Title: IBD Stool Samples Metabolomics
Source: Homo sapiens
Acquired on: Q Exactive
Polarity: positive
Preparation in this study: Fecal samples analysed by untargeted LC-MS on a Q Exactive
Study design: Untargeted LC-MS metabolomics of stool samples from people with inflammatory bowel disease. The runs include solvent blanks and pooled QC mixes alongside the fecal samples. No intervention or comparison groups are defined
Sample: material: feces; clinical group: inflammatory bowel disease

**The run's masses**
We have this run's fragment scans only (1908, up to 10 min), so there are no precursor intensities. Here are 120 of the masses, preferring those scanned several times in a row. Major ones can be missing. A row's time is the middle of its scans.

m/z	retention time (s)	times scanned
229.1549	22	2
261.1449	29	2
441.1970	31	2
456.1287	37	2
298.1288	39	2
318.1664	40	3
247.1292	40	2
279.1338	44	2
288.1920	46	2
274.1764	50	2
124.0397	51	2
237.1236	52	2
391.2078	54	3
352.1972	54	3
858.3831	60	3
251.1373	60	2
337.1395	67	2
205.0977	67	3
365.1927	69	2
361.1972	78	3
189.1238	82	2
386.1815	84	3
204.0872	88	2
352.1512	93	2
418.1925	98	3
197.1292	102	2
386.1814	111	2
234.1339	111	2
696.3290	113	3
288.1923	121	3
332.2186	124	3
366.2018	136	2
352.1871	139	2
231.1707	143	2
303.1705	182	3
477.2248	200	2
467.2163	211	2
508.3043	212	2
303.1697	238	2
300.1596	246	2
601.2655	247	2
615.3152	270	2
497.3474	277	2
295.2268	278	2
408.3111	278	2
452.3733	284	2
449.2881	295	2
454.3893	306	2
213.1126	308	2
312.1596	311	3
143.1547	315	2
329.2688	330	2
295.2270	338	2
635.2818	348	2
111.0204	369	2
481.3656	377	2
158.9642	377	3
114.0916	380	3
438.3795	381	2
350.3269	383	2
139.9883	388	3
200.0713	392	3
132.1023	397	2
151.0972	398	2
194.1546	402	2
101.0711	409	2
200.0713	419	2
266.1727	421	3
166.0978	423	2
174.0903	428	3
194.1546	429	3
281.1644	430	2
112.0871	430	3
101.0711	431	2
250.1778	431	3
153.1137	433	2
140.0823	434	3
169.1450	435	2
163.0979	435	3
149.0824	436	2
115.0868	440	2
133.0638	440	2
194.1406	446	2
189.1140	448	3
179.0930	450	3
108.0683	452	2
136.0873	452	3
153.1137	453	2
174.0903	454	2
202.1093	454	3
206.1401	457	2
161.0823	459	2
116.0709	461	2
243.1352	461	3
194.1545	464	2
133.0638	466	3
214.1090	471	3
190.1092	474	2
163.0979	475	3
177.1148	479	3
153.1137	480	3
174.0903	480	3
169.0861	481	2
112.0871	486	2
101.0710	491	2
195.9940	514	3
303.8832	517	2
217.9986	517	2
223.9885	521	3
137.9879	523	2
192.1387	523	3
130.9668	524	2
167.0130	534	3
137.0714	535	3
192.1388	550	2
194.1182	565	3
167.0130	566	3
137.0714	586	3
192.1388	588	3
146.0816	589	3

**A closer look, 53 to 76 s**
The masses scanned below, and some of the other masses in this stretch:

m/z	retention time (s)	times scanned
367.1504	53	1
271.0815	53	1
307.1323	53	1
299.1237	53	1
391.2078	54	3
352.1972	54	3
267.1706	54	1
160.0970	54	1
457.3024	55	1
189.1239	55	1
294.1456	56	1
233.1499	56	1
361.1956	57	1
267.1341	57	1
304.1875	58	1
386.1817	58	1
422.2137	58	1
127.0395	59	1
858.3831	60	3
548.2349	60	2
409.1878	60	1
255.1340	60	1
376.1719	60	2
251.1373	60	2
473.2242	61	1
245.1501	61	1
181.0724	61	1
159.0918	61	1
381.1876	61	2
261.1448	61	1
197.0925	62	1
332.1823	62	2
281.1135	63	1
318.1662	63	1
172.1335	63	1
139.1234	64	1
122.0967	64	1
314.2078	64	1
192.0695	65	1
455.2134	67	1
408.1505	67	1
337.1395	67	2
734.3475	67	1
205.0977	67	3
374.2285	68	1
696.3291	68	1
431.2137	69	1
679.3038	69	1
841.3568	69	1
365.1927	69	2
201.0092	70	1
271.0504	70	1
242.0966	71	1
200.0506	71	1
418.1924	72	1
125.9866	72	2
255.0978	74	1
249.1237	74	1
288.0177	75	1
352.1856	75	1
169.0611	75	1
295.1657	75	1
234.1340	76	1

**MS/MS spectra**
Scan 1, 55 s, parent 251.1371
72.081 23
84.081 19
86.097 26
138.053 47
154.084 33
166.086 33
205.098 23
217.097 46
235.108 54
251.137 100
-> Likely formula C11H20N2O3 ([M+Na]+, ion C11H20N2NaO3+). Likely class: Carboxylic acids and derivatives. Another ion of the same compound would help confirm this.
Annotated peaks:
72.081 C4H10N+
84.081 C5H10N+
86.097 C5H12N+
138.053 C5H9NNaO2+
154.084 C6H13NNaO2+ (C5H7NO lost)
166.086 C9H12NO2+
251.137 precursor

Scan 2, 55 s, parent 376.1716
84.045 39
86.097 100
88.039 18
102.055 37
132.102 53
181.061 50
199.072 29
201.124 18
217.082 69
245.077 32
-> Likely formula C15H25N3O8 ([M+H]+, ion C15H26N3O8+). Likely class: Polypeptides.
Ranked candidates for C15H25N3O8 [M+H]+:
Asp-Glu-Leu, CC(C)CC(NC(=O)C(CCC(=O)O)NC(=O)C(N)CC(=O)O)C(=O)O, p=10%
Asp-Glu-Ile, CCC(C)C(NC(=O)C(CCC(=O)O)NC(=O)C(N)CC(=O)O)C(=O)O, p=7%
Glu-Asp-Ile, CCC(C)C(NC(=O)C(CC(=O)O)NC(=O)C(N)CCC(=O)O)C(=O)O, p=4%
not listed, p=79%
Annotated peaks:
84.045 C4H6NO+
86.097 C5H12N+
88.039 C3H6NO2+
102.055 C4H8NO2+
132.102 C6H14NO2+
181.061 C8H9N2O3+
199.072 C8H11N2O4+
201.124 C9H17N2O3+
217.082 C8H13N2O5+
245.077 C9H13N2O6+

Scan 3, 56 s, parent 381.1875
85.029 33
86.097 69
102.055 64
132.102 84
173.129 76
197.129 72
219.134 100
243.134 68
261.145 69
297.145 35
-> Likely formula C15H28N2O9 ([M+H]+, ion C15H29N2O9+). Likely class: Carboxylic acids and derivatives.
Annotated peaks:
85.029 C4H5O2+
86.097 C5H12N+
102.055 C4H8NO2+
132.102 C6H14NO2+
173.129 C8H17N2O2+
197.129 C10H17N2O2+
219.134 C9H19N2O4+
243.134 C11H19N2O4+
261.145 C11H21N2O5+
297.145 C14H21N2O5+

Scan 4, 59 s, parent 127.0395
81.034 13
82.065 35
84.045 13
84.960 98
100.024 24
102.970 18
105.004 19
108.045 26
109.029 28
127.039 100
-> Ion formula C6H7O3+; adduct and structure open. Much of the strong signal is not assigned to this ion.

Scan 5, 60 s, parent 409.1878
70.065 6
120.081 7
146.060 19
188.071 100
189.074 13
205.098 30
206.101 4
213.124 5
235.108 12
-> Ion formula C22H25N4O4+; adduct and structure open. Likely class: Indoles and derivatives.
Annotated peaks:
70.065 C4H8N+
120.081 C8H10N+
146.060 C9H8NO+
188.071 C11H10NO2+
205.098 C11H13N2O2+
213.124 C10H17N2O3+
235.108 C12H15N2O3+

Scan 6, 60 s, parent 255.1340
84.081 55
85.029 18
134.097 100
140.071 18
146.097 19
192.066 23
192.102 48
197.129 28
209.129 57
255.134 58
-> Ion formula C12H19N2O4+; adduct and structure open.
Annotated peaks:
84.081 C5H10N+
85.029 C4H5O2+
134.097 C9H12N+
140.071 C7H10NO2+
146.097 C10H12N+
192.066 C10H10NO3+
192.102 C11H14NO2+ (CH5NO2 lost)
197.129 C10H17N2O2+ (C2H2O2 lost)
209.129 C11H17N2O2+ (CH2O2 lost)
255.134 precursor

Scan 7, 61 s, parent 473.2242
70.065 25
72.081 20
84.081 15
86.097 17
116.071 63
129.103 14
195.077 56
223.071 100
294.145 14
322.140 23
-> Fragments with one fitting formula: 129.103 C6H13N2O+, 116.071 C5H10NO2+, 86.097 C5H12N+, 84.081 C5H10N+, 72.081 C4H10N+, 70.065 C4H8N+. Possible markers: 86.097 (leucine or isoleucine immonium), 84.081 (lysine or pipecolate immonium), 70.065 (proline immonium). Tentative formulas, best first: C20H33N4O9+, score 0.36.

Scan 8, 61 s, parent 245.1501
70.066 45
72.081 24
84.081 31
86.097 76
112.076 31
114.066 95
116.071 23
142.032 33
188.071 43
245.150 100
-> Likely formula C11H20N2O4 ([M+H]+, ion C11H21N2O4+). Likely class: Carboxylic acids and derivatives.
Annotated peaks:
70.066 C4H8N+
72.081 C4H10N+
84.081 C5H10N+
86.097 C5H12N+
112.076 C6H10NO+
245.150 precursor

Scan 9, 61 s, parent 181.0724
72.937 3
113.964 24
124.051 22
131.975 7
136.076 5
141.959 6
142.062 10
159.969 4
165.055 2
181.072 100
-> Ion formula C7H9N4O2+; adduct and structure open.

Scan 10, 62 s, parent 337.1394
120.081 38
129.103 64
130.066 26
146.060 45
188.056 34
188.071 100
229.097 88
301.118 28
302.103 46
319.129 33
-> Likely formula C16H20N2O6 ([M+H]+, ion C16H21N2O6+). This scan alone may not settle the call.
Annotated peaks:
120.081 C8H10N+
129.103 C6H13N2O+
130.066 C9H8N+
146.060 C9H8NO+
188.056 C7H10NO5+
188.071 C11H10NO2+
229.097 C13H13N2O2+
301.118 C16H17N2O4+ (2 H2O lost)
302.103 C16H16NO5+ (H2O + NH3 lost)
319.129 C16H19N2O5+ (H2O lost)

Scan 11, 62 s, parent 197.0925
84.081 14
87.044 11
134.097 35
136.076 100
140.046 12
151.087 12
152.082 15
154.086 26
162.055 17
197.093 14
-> Ion formula C9H13N2O3+; adduct and structure open.
Annotated peaks:
84.081 C5H10N+
87.044 C4H7O2+
136.076 C8H10NO+ (CH3NO2 lost)
151.087 C8H11N2O+ (CH2O2 lost)
154.086 C8H12NO2+ (HNCO lost)
162.055 C9H8NO2+ (H2O + NH3 lost)
197.093 precursor

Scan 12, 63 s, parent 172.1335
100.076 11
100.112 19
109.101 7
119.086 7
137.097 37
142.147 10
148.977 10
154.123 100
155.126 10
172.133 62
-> Level 3: C9H17NO2 | [M+H]+ | gabapentin or isomer | C(=O)(O)CC1(CN)CCCCC1. (Organic acids and derivatives > Carboxylic acids and derivatives).
Annotated peaks:
109.101 C8H13+ (CH5NO2 lost)
119.086 C9H11+ (2 H2O + NH3 lost)
137.097 C9H13O+ (H2O + NH3 lost)
154.123 C9H16NO+ (H2O lost)
172.133 precursor

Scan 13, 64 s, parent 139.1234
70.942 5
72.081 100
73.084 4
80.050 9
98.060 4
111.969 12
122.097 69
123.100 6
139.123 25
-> Likely formula C8H14N2 ([M+H]+, ion C8H15N2+).
Ranked candidates for C8H14N2 [M+H]+:
4-pyrrol-1-ylbutan-1-amine, NCCCCn1cccc1, p=41%
not listed, p=59%
Annotated peaks:
72.081 C4H10N+ (C4H5N lost)
80.050 C5H6N+ (C3H9N lost)
122.097 C8H12N+ (NH3 lost)
139.123 precursor

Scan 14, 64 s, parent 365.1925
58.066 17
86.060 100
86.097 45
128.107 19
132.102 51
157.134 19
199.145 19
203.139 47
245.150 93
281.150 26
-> Likely formula C15H28N2O8 ([M+H]+, ion C15H29N2O8+). Likely class: Carboxylic acids and derivatives.
Annotated peaks:
58.066 C3H8N+
86.060 C4H8NO+
86.097 C5H12N+
128.107 C7H14NO+
132.102 C6H14NO2+
157.134 C8H17N2O+
199.145 C10H19N2O2+
203.139 C9H19N2O3+
245.150 C11H21N2O4+
281.150 C14H21N2O4+

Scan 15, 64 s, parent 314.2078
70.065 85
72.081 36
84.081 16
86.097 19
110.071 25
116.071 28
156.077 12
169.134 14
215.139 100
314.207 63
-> Likely formula C15H27N3O4 ([M+H]+, ion C15H28N3O4+).
Annotated peaks:
70.065 C4H8N+
72.081 C4H10N+
84.081 C5H10N+
86.097 C5H12N+
110.071 C5H8N3+
116.071 C5H10NO2+
156.077 C6H10N3O2+
169.134 C9H17N2O+
215.139 C10H19N2O3+ (C5H9NO lost)
314.207 precursor

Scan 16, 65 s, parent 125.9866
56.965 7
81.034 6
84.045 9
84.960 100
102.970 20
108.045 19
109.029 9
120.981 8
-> Probably not a sample metabolite as such: calcium adduct ion, CaC3H4NO2+.

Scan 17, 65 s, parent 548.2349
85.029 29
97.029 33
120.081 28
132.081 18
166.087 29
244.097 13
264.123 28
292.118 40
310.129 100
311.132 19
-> Ion formula probably C24H38NO13+.
Annotated peaks:
85.029 C4H5O2+
97.029 C5H5O2+
120.081 C8H10N+
132.081 C9H10N+
166.087 C9H12NO2+
244.097 C14H14NO3+
264.123 C14H18NO4+
292.118 C15H18NO5+
310.129 C15H20NO6+

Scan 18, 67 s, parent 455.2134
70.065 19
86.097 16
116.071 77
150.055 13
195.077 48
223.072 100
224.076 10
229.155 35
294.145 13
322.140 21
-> Fragments with one fitting formula: 116.071 C5H10NO2+, 86.097 C5H12N+, 70.065 C4H8N+. Possible markers: 86.097 (leucine or isoleucine immonium), 70.065 (proline immonium).

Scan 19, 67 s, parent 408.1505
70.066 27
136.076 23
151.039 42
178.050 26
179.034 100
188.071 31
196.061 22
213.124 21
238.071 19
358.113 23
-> Likely formula C16H25NO11 ([M+H]+, ion C16H26NO11+).
Annotated peaks:
70.066 C4H8N+
136.076 C8H10NO+
151.039 C8H7O3+
178.050 C9H8NO3+
179.034 C9H7O4+
188.071 C11H10NO2+
196.061 C9H10NO4+
358.113 C15H20NO9+

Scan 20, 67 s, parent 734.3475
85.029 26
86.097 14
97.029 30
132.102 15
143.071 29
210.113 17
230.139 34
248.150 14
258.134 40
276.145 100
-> Ion formula probably C30H56NO19+.
Annotated peaks:
85.029 C4H5O2+
86.097 C5H12N+
97.029 C5H5O2+
132.102 C6H14NO2+
143.071 C7H11O3+
210.113 C11H16NO3+
230.139 C11H20NO4+
248.150 C11H22NO5+
258.134 C12H20NO5+
276.145 C12H22NO6+

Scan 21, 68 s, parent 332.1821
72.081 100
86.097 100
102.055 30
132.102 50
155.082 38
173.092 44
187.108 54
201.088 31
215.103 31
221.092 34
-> Likely formula C14H25N3O6 ([M+H]+, ion C14H26N3O6+).
Annotated peaks:
72.081 C4H10N+
86.097 C5H12N+
102.055 C4H8NO2+
132.102 C6H14NO2+
155.082 C7H11N2O2+
173.092 C7H13N2O3+
187.108 C8H15N2O3+
201.088 C8H13N2O4+
215.103 C9H15N2O4+
221.092 C11H13N2O3+

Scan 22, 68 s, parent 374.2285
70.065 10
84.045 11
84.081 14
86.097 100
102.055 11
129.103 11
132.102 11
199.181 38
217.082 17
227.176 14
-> Likely formula C17H31N3O6 ([M+H]+, ion C17H32N3O6+).
Ranked candidates for C17H31N3O6 [M+H]+:
Leu-Leu-Glu, CC(C)CC(N)C(=O)NC(CC(C)C)C(=O)NC(CCC(=O)O)C(=O)O, p=11%
Ile-Leu-Glu, CCC(C)C(N)C(=O)NC(CC(C)C)C(=O)NC(CCC(=O)O)C(=O)O, p=6%
Ile-Ile-Glu, CCC(C)C(N)C(=O)NC(C(=O)NC(CCC(=O)O)C(=O)O)C(C)CC, p=4%
not listed, p=79%
Annotated peaks:
70.065 C4H8N+
84.045 C4H6NO+
84.081 C5H10N+
86.097 C5H12N+
102.055 C4H8NO2+
129.103 C6H13N2O+
132.102 C6H14NO2+
199.181 C11H23N2O+
217.082 C8H13N2O5+
227.176 C12H23N2O2+

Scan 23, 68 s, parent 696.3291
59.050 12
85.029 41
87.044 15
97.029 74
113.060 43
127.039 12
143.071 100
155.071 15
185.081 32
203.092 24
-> Likely formula C27H50O19 ([M+NH4]+, ion C27H54NO19+).
Annotated peaks:
59.050 C3H7O+
85.029 C4H5O2+
87.044 C4H7O2+
97.029 C5H5O2+
113.060 C6H9O2+
127.039 C6H7O3+
143.071 C7H11O3+
155.071 C8H11O3+
185.081 C9H13O4+
203.092 C9H15O5+

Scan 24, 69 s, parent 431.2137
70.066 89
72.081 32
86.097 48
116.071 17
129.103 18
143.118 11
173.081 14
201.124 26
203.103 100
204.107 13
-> Likely formula C18H30N4O8 ([M+H]+, ion C18H31N4O8+). Likely class: Polypeptides.
Ranked candidates for C18H30N4O8 [M+H]+:
CCC(C)C(NC(=O)C(N)CC(=O)O)C(=O)N1CCCC1C(=O)NC(CO)C(=O)O (in silico), p=11%
CC(C)CC(NC(=O)C(N)CC(=O)O)C(=O)N1CCCC1C(=O)NC(CO)C(=O)O (in silico), p=6%
not listed, p=83%
Annotated peaks:
70.066 C4H8N+
72.081 C4H10N+
86.097 C5H12N+
116.071 C5H10NO2+
129.103 C6H13N2O+
143.118 C7H15N2O+
173.081 C8H13O4+
201.124 C9H17N2O3+
203.103 C8H15N2O4+

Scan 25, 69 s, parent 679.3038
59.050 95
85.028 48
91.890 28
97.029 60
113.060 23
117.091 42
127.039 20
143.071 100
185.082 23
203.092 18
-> Elutes with scan 23, and together they fit one molecule, C27H50O19, as [M+NH4]+ there and [M+H]+ here. The ion is then C27H51O19+.
Annotated peaks:
59.050 C3H7O+
85.028 C4H5O2+
97.029 C5H5O2+
113.060 C6H9O2+
117.091 C6H13O2+
127.039 C6H7O3+
143.071 C7H11O3+
185.082 C9H13O4+
203.092 C9H15O5+

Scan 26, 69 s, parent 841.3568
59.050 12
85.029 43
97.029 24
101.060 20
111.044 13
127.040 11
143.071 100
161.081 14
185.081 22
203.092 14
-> Ion formula probably C38H54N6NaO14+. Another ion of the same compound would help confirm this.
Annotated peaks:
59.050 C3H7O+
85.029 C4H5O2+
97.029 C5H5O2+
101.060 C5H9O2+
111.044 C6H7O2+
127.040 C6H7O3+
143.071 C7H11O3+
185.081 C9H13O4+
203.092 C9H15O5+

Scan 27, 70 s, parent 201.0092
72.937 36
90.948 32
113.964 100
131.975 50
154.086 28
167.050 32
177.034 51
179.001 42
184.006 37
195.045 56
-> Probably not a sample metabolite as such: iron adduct ion, FeC7H10N2Na+.

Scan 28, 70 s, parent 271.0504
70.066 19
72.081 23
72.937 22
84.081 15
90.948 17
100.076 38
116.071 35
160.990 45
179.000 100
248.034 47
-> Probably not a sample metabolite as such: iron adduct ion, FeC10H17NO4+.

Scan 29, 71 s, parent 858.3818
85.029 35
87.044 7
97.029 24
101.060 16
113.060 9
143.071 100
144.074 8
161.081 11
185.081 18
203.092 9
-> Ion formula probably C33H64NO24+.
Annotated peaks:
85.029 C4H5O2+
87.044 C4H7O2+
97.029 C5H5O2+
101.060 C5H9O2+
113.060 C6H9O2+
143.071 C7H11O3+
161.081 C7H13O4+
185.081 C9H13O4+
203.092 C9H15O5+

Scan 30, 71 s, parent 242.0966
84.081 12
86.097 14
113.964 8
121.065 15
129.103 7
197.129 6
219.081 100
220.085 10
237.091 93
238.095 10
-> Fragments with one fitting formula: 129.103 C6H13N2O+, 121.065 C8H9O+, 86.097 C5H12N+, 84.081 C5H10N+.

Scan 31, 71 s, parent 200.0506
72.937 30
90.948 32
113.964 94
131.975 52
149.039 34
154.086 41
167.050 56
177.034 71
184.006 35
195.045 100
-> Unknown.

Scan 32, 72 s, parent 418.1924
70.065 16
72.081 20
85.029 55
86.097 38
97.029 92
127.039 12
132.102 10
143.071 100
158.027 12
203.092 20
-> Appears at about the same time as scan 22, and together they fit one molecule, C17H31N3O6, as [M+H]+ there and [M+2Na-H]+ here. Without that clue: Ion formula C15H32NO12+; adduct and structure open.
Annotated peaks:
85.029 C4H5O2+
97.029 C5H5O2+
127.039 C6H7O3+
143.071 C7H11O3+
203.092 C9H15O5+

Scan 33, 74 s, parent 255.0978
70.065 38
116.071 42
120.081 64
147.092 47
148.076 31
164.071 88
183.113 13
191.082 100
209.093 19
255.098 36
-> Ion formula C11H15N2O5+; adduct and structure open. Likely class: Carboxylic acids and derivatives.
Annotated peaks:
70.065 C4H8N+
116.071 C5H10NO2+
120.081 C8H10N+
147.092 C9H11N2+
148.076 C9H10NO+
164.071 C9H10NO2+ (C2H5NO3 lost)
183.113 C9H15N2O2+ (C2O3 lost)
191.082 C10H11N2O2+ (CH2O2 + H2O lost)
209.093 C10H13N2O3+ (CH2O2 lost)
255.098 precursor

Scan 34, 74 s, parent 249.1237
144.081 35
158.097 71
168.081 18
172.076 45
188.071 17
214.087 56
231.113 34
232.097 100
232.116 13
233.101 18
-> Likely formula C13H16N2O3 ([M+H]+, ion C13H17N2O3+).
Ranked candidates for C13H16N2O3 [M+H]+:
2-amino-3-[2-(2-hydroxyethyl)-1H-indol-3-yl]propanoic acid, NC(Cc1c(CCO)[nH]c2ccccc12)C(=O)O, p=19%
NC(CC12OCCC1Nc1ccccc12)C(=O)O, p=3%
NC(CC12CCOC1Nc1ccccc12)C(=O)O, p=3%
not listed, p=75%
Annotated peaks:
144.081 C10H10N+
158.097 C11H12N+ (C2H5NO3 lost)
168.081 C12H10N+
172.076 C11H10NO+ (C2H7NO2 lost)
188.071 C11H10NO2+ (C2H7NO lost)
214.087 C13H12NO2+ (H2O + NH3 lost)
231.113 C13H15N2O2+ (H2O lost)
232.097 C13H14NO3+ (NH3 lost)

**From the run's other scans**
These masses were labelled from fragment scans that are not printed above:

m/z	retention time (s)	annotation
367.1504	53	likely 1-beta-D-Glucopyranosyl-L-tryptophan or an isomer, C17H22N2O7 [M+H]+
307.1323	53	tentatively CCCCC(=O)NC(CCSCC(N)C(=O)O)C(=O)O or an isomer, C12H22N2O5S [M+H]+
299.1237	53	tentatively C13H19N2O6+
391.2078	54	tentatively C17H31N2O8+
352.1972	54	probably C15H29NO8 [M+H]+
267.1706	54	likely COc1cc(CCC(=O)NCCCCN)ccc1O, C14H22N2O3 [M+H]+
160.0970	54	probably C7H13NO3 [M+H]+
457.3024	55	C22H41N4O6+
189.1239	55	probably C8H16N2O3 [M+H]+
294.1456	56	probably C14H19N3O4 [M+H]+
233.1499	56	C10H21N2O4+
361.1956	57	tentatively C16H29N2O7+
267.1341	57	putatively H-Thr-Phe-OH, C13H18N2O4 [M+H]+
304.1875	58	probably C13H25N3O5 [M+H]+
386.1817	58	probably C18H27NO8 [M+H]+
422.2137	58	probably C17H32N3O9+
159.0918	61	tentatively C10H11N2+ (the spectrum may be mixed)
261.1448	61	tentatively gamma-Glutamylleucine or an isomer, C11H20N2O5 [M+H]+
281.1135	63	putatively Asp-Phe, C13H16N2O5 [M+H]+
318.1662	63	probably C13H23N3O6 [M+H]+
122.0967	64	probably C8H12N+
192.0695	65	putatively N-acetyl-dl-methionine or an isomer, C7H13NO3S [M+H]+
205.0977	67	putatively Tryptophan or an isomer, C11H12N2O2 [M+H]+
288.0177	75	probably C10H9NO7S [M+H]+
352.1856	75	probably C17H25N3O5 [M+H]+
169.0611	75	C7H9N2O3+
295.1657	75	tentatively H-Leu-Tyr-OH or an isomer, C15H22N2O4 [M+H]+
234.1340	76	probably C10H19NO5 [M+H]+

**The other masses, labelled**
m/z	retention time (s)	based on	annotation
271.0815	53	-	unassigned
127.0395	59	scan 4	probably C6H7O3+ (the spectrum may be mixed)
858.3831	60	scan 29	tentatively C33H64NO24+
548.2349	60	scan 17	tentatively C24H38NO13+
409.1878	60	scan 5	C22H25N4O4+
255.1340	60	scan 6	C12H19N2O4+
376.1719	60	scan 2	probably C15H25N3O8 [M+H]+
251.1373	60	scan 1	probably C11H20N2O3 [M+Na]+
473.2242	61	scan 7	unassigned
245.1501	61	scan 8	probably C11H20N2O4 [M+H]+
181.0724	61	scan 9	probably C7H9N4O2+
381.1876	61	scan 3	probably C15H28N2O9 [M+H]+
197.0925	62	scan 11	C9H13N2O3+
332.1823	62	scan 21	probably C14H25N3O6 [M+H]+
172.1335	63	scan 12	tentatively gabapentin or an isomer, C9H17NO2 [M+H]+
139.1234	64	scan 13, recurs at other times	probably C8H14N2 [M+H]+ (perhaps background, or a peak's tail)
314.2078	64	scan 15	probably C15H27N3O4 [M+H]+
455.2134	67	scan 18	unassigned
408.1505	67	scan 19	probably C16H25NO11 [M+H]+
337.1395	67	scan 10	probably C16H20N2O6 [M+H]+
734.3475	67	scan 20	tentatively C30H56NO19+
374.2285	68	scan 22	probably C17H31N3O6 [M+H]+
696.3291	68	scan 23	probably C27H50O19 [M+NH4]+
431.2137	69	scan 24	probably C18H30N4O8 [M+H]+
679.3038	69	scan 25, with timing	probably [M+H]+ of the molecule that gives 696.3291 (C27H50O19)
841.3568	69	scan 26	tentatively C38H54N6NaO14+
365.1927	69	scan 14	probably C15H28N2O8 [M+H]+
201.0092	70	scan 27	probably an iron adduct ion
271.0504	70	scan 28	probably an iron adduct ion
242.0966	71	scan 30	unassigned
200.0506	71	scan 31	unassigned
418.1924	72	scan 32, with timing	C15H32NO12+, though it may just be [M+2Na-H]+ of the molecule that gives 374.2285 (C17H31N3O6)
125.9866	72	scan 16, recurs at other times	probably a calcium adduct ion (perhaps background, or a peak's tail)
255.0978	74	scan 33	C11H15N2O5+
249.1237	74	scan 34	probably C13H16N2O3 [M+H]+

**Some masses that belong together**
- At 68 s, 2 masses probably come from one molecule, C27H50O19: 696.3291 [M+NH4]+ and 679.3038 [M+H]+.